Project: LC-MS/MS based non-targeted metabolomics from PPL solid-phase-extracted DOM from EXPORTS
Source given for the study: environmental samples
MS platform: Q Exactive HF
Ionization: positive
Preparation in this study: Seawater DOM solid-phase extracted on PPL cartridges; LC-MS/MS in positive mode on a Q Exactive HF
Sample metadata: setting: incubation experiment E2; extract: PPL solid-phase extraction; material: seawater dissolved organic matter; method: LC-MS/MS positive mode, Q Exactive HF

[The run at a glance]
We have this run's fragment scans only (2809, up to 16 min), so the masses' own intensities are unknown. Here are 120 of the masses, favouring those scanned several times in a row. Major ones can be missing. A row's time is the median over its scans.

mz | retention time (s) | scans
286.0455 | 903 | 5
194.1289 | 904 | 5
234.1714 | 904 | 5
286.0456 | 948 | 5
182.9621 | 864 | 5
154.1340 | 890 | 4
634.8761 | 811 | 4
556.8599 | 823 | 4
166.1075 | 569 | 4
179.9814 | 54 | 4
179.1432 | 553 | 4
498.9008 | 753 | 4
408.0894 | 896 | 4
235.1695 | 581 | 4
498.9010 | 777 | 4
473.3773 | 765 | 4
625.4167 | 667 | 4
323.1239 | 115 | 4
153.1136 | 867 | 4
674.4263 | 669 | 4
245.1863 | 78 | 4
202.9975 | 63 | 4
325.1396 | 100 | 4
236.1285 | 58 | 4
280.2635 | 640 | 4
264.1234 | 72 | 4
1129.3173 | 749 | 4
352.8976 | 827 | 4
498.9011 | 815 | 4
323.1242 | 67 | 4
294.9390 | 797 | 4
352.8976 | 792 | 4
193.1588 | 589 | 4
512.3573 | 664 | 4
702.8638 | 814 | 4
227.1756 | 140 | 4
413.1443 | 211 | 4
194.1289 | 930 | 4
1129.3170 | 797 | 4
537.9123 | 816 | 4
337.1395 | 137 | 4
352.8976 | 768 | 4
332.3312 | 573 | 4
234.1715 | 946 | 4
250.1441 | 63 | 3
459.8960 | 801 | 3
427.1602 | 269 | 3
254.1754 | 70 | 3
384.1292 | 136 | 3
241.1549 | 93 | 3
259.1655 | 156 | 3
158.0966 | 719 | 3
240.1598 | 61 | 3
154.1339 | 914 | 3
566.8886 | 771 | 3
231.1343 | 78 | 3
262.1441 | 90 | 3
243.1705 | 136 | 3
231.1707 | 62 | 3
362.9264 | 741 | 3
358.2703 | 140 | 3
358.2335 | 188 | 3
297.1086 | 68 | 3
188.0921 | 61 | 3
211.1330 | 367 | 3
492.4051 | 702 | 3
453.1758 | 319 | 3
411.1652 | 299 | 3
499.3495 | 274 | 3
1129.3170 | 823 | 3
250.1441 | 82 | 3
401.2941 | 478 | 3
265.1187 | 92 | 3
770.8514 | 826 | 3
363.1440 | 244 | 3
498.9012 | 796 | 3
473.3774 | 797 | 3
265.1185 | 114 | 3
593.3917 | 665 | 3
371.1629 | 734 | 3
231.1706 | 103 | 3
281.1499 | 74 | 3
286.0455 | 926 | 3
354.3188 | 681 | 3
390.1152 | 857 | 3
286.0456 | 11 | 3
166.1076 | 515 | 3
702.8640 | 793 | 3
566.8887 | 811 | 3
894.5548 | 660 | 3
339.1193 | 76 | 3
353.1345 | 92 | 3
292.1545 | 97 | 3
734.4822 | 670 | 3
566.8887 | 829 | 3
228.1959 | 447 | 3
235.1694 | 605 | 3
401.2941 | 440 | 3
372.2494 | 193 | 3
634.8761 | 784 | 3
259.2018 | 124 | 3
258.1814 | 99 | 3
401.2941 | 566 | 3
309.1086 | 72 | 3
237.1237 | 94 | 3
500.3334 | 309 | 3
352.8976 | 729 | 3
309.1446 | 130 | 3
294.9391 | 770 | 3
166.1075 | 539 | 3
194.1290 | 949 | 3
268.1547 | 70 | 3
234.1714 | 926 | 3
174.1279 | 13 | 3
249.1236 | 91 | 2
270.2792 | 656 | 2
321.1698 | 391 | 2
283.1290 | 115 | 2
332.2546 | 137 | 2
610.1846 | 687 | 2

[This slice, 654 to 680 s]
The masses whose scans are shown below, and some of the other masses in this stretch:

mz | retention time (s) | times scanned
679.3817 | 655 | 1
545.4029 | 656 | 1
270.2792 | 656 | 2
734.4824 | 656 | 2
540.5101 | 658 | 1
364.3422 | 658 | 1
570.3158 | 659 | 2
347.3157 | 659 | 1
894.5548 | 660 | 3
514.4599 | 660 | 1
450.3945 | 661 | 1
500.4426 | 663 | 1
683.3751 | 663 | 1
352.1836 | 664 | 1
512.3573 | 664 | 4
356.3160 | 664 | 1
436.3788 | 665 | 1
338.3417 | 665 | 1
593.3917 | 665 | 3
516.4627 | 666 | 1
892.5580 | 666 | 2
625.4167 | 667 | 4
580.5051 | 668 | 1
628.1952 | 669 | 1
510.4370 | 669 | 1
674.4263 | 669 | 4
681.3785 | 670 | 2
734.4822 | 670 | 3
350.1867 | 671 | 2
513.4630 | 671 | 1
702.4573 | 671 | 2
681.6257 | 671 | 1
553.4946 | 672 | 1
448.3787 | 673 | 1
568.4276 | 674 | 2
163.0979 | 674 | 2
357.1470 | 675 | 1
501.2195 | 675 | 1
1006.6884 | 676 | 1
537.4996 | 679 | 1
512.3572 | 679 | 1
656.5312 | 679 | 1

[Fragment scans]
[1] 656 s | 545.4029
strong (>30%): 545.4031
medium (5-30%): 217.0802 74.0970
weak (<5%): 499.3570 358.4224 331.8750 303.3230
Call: The ion is C28H58NaO8+. Another ion of the same compound would help confirm this.

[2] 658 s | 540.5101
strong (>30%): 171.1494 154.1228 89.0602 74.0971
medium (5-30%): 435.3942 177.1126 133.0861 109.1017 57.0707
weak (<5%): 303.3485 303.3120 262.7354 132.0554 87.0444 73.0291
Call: By mass alone: 171.1494 C9H19N2O+, 154.1228 C9H16NO+, 133.0861 C6H13O3+, 109.1017 C8H13+, 89.0602 C4H9O2+, 74.0971 C4H12N+. Possible markers: 133.0861 (polyethylene glycol unit), 89.0602 (polyethylene glycol unit).

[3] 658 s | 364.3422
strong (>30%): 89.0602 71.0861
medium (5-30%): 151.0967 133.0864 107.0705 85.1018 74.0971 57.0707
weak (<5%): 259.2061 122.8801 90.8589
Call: [M+NH4]+ of C20H42O4; a weak lead is 2-[2-(2-tetradecoxyethoxy)ethoxy]ethanol, CCCCCCCCCCCCCCOCCOCCOCCO or something close to it. Class: Organooxygen compounds.
Peaks: m/z 57.0707 C4H9+; m/z 71.0861 C5H11+; m/z 85.1018 C6H13+; m/z 107.0705 C4H11O3+; m/z 151.0967 C6H15O4+

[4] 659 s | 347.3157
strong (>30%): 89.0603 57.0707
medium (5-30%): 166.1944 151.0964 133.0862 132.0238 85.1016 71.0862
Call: Comes out with scan 3, and the two masses fit one molecule, C20H42O4, as [M+NH4]+ there and [M+H]+ here. [M+H]+ of C20H42O4; probably 2-[2-(2-tetradecoxyethoxy)ethoxy]ethanol, CCCCCCCCCCCCCCOCCOCCOCCO or a near isomer. Class: Organooxygen compounds.
Peaks: m/z 57.0707 C4H9+; m/z 71.0862 C5H11+; m/z 85.1016 C6H13+; m/z 151.0964 C6H15O4+

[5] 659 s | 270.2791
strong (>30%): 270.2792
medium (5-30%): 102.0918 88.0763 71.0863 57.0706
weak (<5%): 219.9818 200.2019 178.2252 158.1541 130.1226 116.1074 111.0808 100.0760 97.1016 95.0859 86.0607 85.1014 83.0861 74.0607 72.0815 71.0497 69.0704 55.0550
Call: [M+H]+ of C17H35NO; a weak lead is Heptadecanamide, CCCCCCCCCCCCCCCCC(N)=O or something close to it. Class: Fatty Acyls.
Peaks: m/z 55.0550 C4H7+; m/z 57.0706 C4H9+; m/z 69.0704 C5H9+; m/z 71.0497 C4H7O+; m/z 71.0863 C5H11+; m/z 74.0607 C3H8NO+; m/z 83.0861 C6H11+; m/z 85.1014 C6H13+; m/z 86.0607 C4H8NO+; m/z 88.0763 C4H10NO+; m/z 95.0859 C7H11+; m/z 97.1016 C7H13+; m/z 100.0760 C5H10NO+; m/z 102.0918 C5H12NO+; m/z 116.1074 C6H14NO+; m/z 130.1226 C7H16NO+; m/z 158.1541 C9H20NO+; m/z 200.2019 C12H26NO+; m/z 270.2792 C17H36NO+ precursor

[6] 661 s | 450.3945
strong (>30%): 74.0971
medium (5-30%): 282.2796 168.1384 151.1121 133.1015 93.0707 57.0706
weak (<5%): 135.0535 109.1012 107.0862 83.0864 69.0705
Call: Best ion formula, uncertain: C28H52NO3+.
Peaks: m/z 57.0706 C4H9+; m/z 69.0705 C5H9+; m/z 74.0971 C4H12N+; m/z 93.0707 C7H9+; m/z 107.0862 C8H11+; m/z 133.1015 C10H13+; m/z 151.1121 C10H15O+; m/z 168.1384 C10H18NO+; m/z 282.2796 C18H36NO+

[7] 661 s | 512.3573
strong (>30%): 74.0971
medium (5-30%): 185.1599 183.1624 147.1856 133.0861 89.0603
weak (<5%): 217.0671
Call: By mass alone: 133.0861 C6H13O3+, 89.0603 C4H9O2+, 74.0971 C4H12N+. Formula candidates: C28H50NO7+ 0.13.

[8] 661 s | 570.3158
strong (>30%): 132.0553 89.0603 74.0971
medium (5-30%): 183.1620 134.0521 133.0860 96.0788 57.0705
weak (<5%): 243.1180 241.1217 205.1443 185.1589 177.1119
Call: By mass alone: 133.0860 C6H13O3+, 89.0603 C4H9O2+, 74.0971 C4H12N+, 57.0705 C4H9+. Possible markers: 133.0860 (polyethylene glycol unit), 89.0603 (polyethylene glycol unit).

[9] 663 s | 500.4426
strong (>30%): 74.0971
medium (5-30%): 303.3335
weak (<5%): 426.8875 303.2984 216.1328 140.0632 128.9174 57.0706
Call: By mass alone: 74.0971 C4H12N+. Formula candidates: C28H58N3O4+ 0.10.

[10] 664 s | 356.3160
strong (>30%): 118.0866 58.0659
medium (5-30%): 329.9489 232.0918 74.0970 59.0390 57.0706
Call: C21H42NO3+; most likely C21H41NO3 as [M+H]+. No structure assigned.
Peaks: m/z 57.0706 C4H9+; m/z 58.0659 C3H8N+; m/z 74.0970 C4H12N+; m/z 118.0866 C5H12NO2+

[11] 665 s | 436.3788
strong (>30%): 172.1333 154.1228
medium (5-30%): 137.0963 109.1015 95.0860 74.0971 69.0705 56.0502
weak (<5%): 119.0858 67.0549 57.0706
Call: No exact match. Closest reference: FA 18:1 amide of gamma-aminobutyric acid ([M+H]+ 368.3159), shifted by +68.0626 (+C5H8). 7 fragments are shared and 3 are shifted. So [M+H]+ of C27H49NO3. The link is tentative.
Peaks: m/z 57.0706 C4H9+; m/z 67.0549 C5H7+; m/z 69.0705 C5H9+; m/z 95.0860 C7H11+; m/z 109.1015 C8H13+; m/z 137.0963 C9H13O+; m/z 154.1228 C9H16NO+; m/z 172.1333 C9H18NO2+

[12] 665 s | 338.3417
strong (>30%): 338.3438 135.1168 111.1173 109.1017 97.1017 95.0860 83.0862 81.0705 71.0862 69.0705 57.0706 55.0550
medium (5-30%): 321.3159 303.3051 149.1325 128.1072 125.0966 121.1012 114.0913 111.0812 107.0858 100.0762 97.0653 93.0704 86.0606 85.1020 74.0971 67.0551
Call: C22H44NO+; most likely C22H43NO as [M+H]+. No structure assigned. Class: Fatty Acyls.
Peaks: m/z 55.0550 C4H7+; m/z 57.0706 C4H9+; m/z 67.0551 C5H7+; m/z 69.0705 C5H9+; m/z 71.0862 C5H11+; m/z 74.0971 C4H12N+; m/z 81.0705 C6H9+; m/z 83.0862 C6H11+; m/z 85.1020 C6H13+; m/z 86.0606 C4H8NO+; m/z 93.0704 C7H9+; m/z 95.0860 C7H11+; m/z 97.0653 C6H9O+; m/z 97.1017 C7H13+; m/z 100.0762 C5H10NO+; m/z 107.0858 C8H11+; m/z 109.1017 C8H13+; m/z 111.0812 C7H11O+; m/z 111.1173 C8H15+; m/z 114.0913 C6H12NO+; m/z 121.1012 C9H13+; m/z 125.0966 C8H13O+; m/z 128.1072 C7H14NO+; m/z 135.1168 C10H15+; m/z 149.1325 C11H17+; m/z 303.3051 C22H39+; m/z 321.3159 C22H41O+; m/z 338.3438 C22H44NO+ precursor

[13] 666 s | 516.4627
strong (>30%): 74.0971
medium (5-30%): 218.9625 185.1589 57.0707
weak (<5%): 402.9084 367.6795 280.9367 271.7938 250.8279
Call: Best ion formula, uncertain: C30H62NO5+. This scan alone may not settle the call.
Peaks: m/z 57.0707 C4H9+; m/z 74.0971 C4H12N+

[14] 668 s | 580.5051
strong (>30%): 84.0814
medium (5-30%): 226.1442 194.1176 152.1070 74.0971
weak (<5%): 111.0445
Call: Formula candidates: C34H66N3O4+ 0.60. Under C34H66N3O4+: assigned ions: 226.1442 C12H20NO3+, 194.1176 C11H16NO2+, 152.1070 C9H14NO+, 84.0814 C5H10N+, 74.0971 C4H12N+.

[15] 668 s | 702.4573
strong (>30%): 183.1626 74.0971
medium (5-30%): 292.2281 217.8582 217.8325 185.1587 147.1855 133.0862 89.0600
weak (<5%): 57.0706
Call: By mass alone: 133.0862 C6H13O3+, 89.0600 C4H9O2+, 74.0971 C4H12N+. Formula candidates: C40H64NO9+ 0.42.

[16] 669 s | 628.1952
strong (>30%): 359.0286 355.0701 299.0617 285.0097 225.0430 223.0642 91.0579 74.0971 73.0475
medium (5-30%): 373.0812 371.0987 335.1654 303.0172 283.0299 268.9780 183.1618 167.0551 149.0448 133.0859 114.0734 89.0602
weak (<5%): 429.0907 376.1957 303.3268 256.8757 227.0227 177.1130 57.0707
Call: Likely siloxane background ion.

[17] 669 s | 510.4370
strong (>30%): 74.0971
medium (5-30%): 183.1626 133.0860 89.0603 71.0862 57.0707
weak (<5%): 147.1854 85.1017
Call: Best ion formula, uncertain: C27H60NO7+.
Peaks: m/z 57.0707 C4H9+; m/z 71.0862 C5H11+; m/z 85.1017 C6H13+

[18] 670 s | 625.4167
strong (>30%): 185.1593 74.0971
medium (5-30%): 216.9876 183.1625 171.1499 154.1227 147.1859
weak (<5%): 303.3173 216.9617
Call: By mass alone: 171.1499 C9H19N2O+, 154.1227 C9H16NO+, 74.0971 C4H12N+.

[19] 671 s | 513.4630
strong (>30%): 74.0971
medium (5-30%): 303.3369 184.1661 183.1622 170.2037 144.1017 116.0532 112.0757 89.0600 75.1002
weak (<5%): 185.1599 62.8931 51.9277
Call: Formula candidates: C30H61N2O4+ 0.55. Top candidate: [M+H]+ of C30H60N2O4. Under C30H61N2O4+: assigned ions: 144.1017 C7H14NO2+, 112.0757 C6H10NO+, 74.0971 C4H12N+.

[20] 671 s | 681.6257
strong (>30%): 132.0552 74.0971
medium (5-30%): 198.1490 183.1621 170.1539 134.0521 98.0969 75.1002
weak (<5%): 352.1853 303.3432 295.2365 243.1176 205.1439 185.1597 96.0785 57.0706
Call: By mass alone: 98.0969 C6H12N+, 74.0971 C4H12N+.

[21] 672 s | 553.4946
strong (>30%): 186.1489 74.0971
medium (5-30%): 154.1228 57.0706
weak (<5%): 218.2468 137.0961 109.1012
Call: Best formula C33H64N2O4 as [M+H]+; not identified further.
Peaks: m/z 57.0706 C4H9+; m/z 74.0971 C4H12N+; m/z 109.1012 C8H13+; m/z 154.1228 C9H16NO+; m/z 186.1489 C10H20NO2+

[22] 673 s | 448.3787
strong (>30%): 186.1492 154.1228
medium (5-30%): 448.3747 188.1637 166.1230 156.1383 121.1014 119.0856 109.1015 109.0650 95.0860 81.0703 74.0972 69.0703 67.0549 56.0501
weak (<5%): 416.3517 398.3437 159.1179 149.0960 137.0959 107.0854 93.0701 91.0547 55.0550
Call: Best ion formula, uncertain: C28H50NO3+.
Peaks: m/z 56.0501 C3H6N+; m/z 67.0549 C5H7+; m/z 69.0703 C5H9+; m/z 74.0972 C4H12N+; m/z 81.0703 C6H9+; m/z 93.0701 C7H9+; m/z 95.0860 C7H11+; m/z 109.0650 C7H9O+; m/z 109.1015 C8H13+; m/z 119.0856 C9H11+; m/z 121.1014 C9H13+; m/z 137.0959 C9H13O+; m/z 154.1228 C9H16NO+; m/z 156.1383 C9H18NO+; m/z 166.1230 C10H16NO+; m/z 186.1492 C10H20NO2+; m/z 448.3747 C28H50NO3+ precursor

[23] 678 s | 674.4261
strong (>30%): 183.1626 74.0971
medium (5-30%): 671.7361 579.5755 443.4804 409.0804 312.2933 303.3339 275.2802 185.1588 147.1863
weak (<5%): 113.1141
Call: By mass alone: 74.0971 C4H12N+. Formula candidates: C38H60NO9+ 0.16.

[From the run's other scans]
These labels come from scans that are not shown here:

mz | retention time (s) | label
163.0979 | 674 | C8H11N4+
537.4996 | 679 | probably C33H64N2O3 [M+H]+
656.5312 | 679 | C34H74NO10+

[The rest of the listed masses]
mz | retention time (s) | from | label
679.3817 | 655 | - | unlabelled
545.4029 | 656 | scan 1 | probably C28H58NaO8+
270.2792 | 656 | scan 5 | tentatively Heptadecanamide or an isomer, C17H35NO [M+H]+, usually a lab contaminant
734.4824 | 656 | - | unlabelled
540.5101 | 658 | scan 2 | unlabelled
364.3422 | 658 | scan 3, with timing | probably [M+NH4]+ of the molecule that gives 347.3157 (likely 2-[2-(2-tetradecoxyethoxy)ethoxy]ethanol or an isomer), usually a lab contaminant
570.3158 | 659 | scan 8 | unlabelled
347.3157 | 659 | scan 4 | likely 2-[2-(2-tetradecoxyethoxy)ethoxy]ethanol or an isomer, C20H42O4 [M+H]+, usually a lab contaminant
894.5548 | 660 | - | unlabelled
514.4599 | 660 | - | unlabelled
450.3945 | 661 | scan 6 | tentatively C28H52NO3+
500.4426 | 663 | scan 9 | unlabelled
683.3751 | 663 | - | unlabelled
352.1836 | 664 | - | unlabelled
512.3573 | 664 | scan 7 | unlabelled
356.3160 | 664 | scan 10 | probably C21H41NO3 [M+H]+
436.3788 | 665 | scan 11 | probably C27H49NO3 [M+H]+
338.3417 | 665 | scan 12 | probably C22H43NO [M+H]+
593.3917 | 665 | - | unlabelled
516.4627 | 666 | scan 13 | tentatively C30H62NO5+
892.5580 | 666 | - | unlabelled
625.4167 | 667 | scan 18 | unlabelled
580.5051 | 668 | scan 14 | unlabelled
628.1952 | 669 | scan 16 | probably a siloxane background ion
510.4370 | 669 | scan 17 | tentatively C27H60NO7+
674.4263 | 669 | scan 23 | unlabelled
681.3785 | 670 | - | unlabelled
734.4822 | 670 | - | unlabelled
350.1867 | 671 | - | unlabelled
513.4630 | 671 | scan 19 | unlabelled
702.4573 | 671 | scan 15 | unlabelled
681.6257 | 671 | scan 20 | unlabelled
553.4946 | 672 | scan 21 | probably C33H64N2O4 [M+H]+
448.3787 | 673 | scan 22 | tentatively C28H50NO3+
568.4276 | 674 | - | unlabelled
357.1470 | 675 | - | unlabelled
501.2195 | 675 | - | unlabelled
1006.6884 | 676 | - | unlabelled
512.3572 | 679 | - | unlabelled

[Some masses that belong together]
- At 659 s, 2 masses probably come from one molecule, likely 2-[2-(2-tetradecoxyethoxy)ethoxy]ethanol or an isomer (C20H42O4), usually a lab contaminant: 347.3157 [M+H]+ and 364.3422 [M+NH4]+.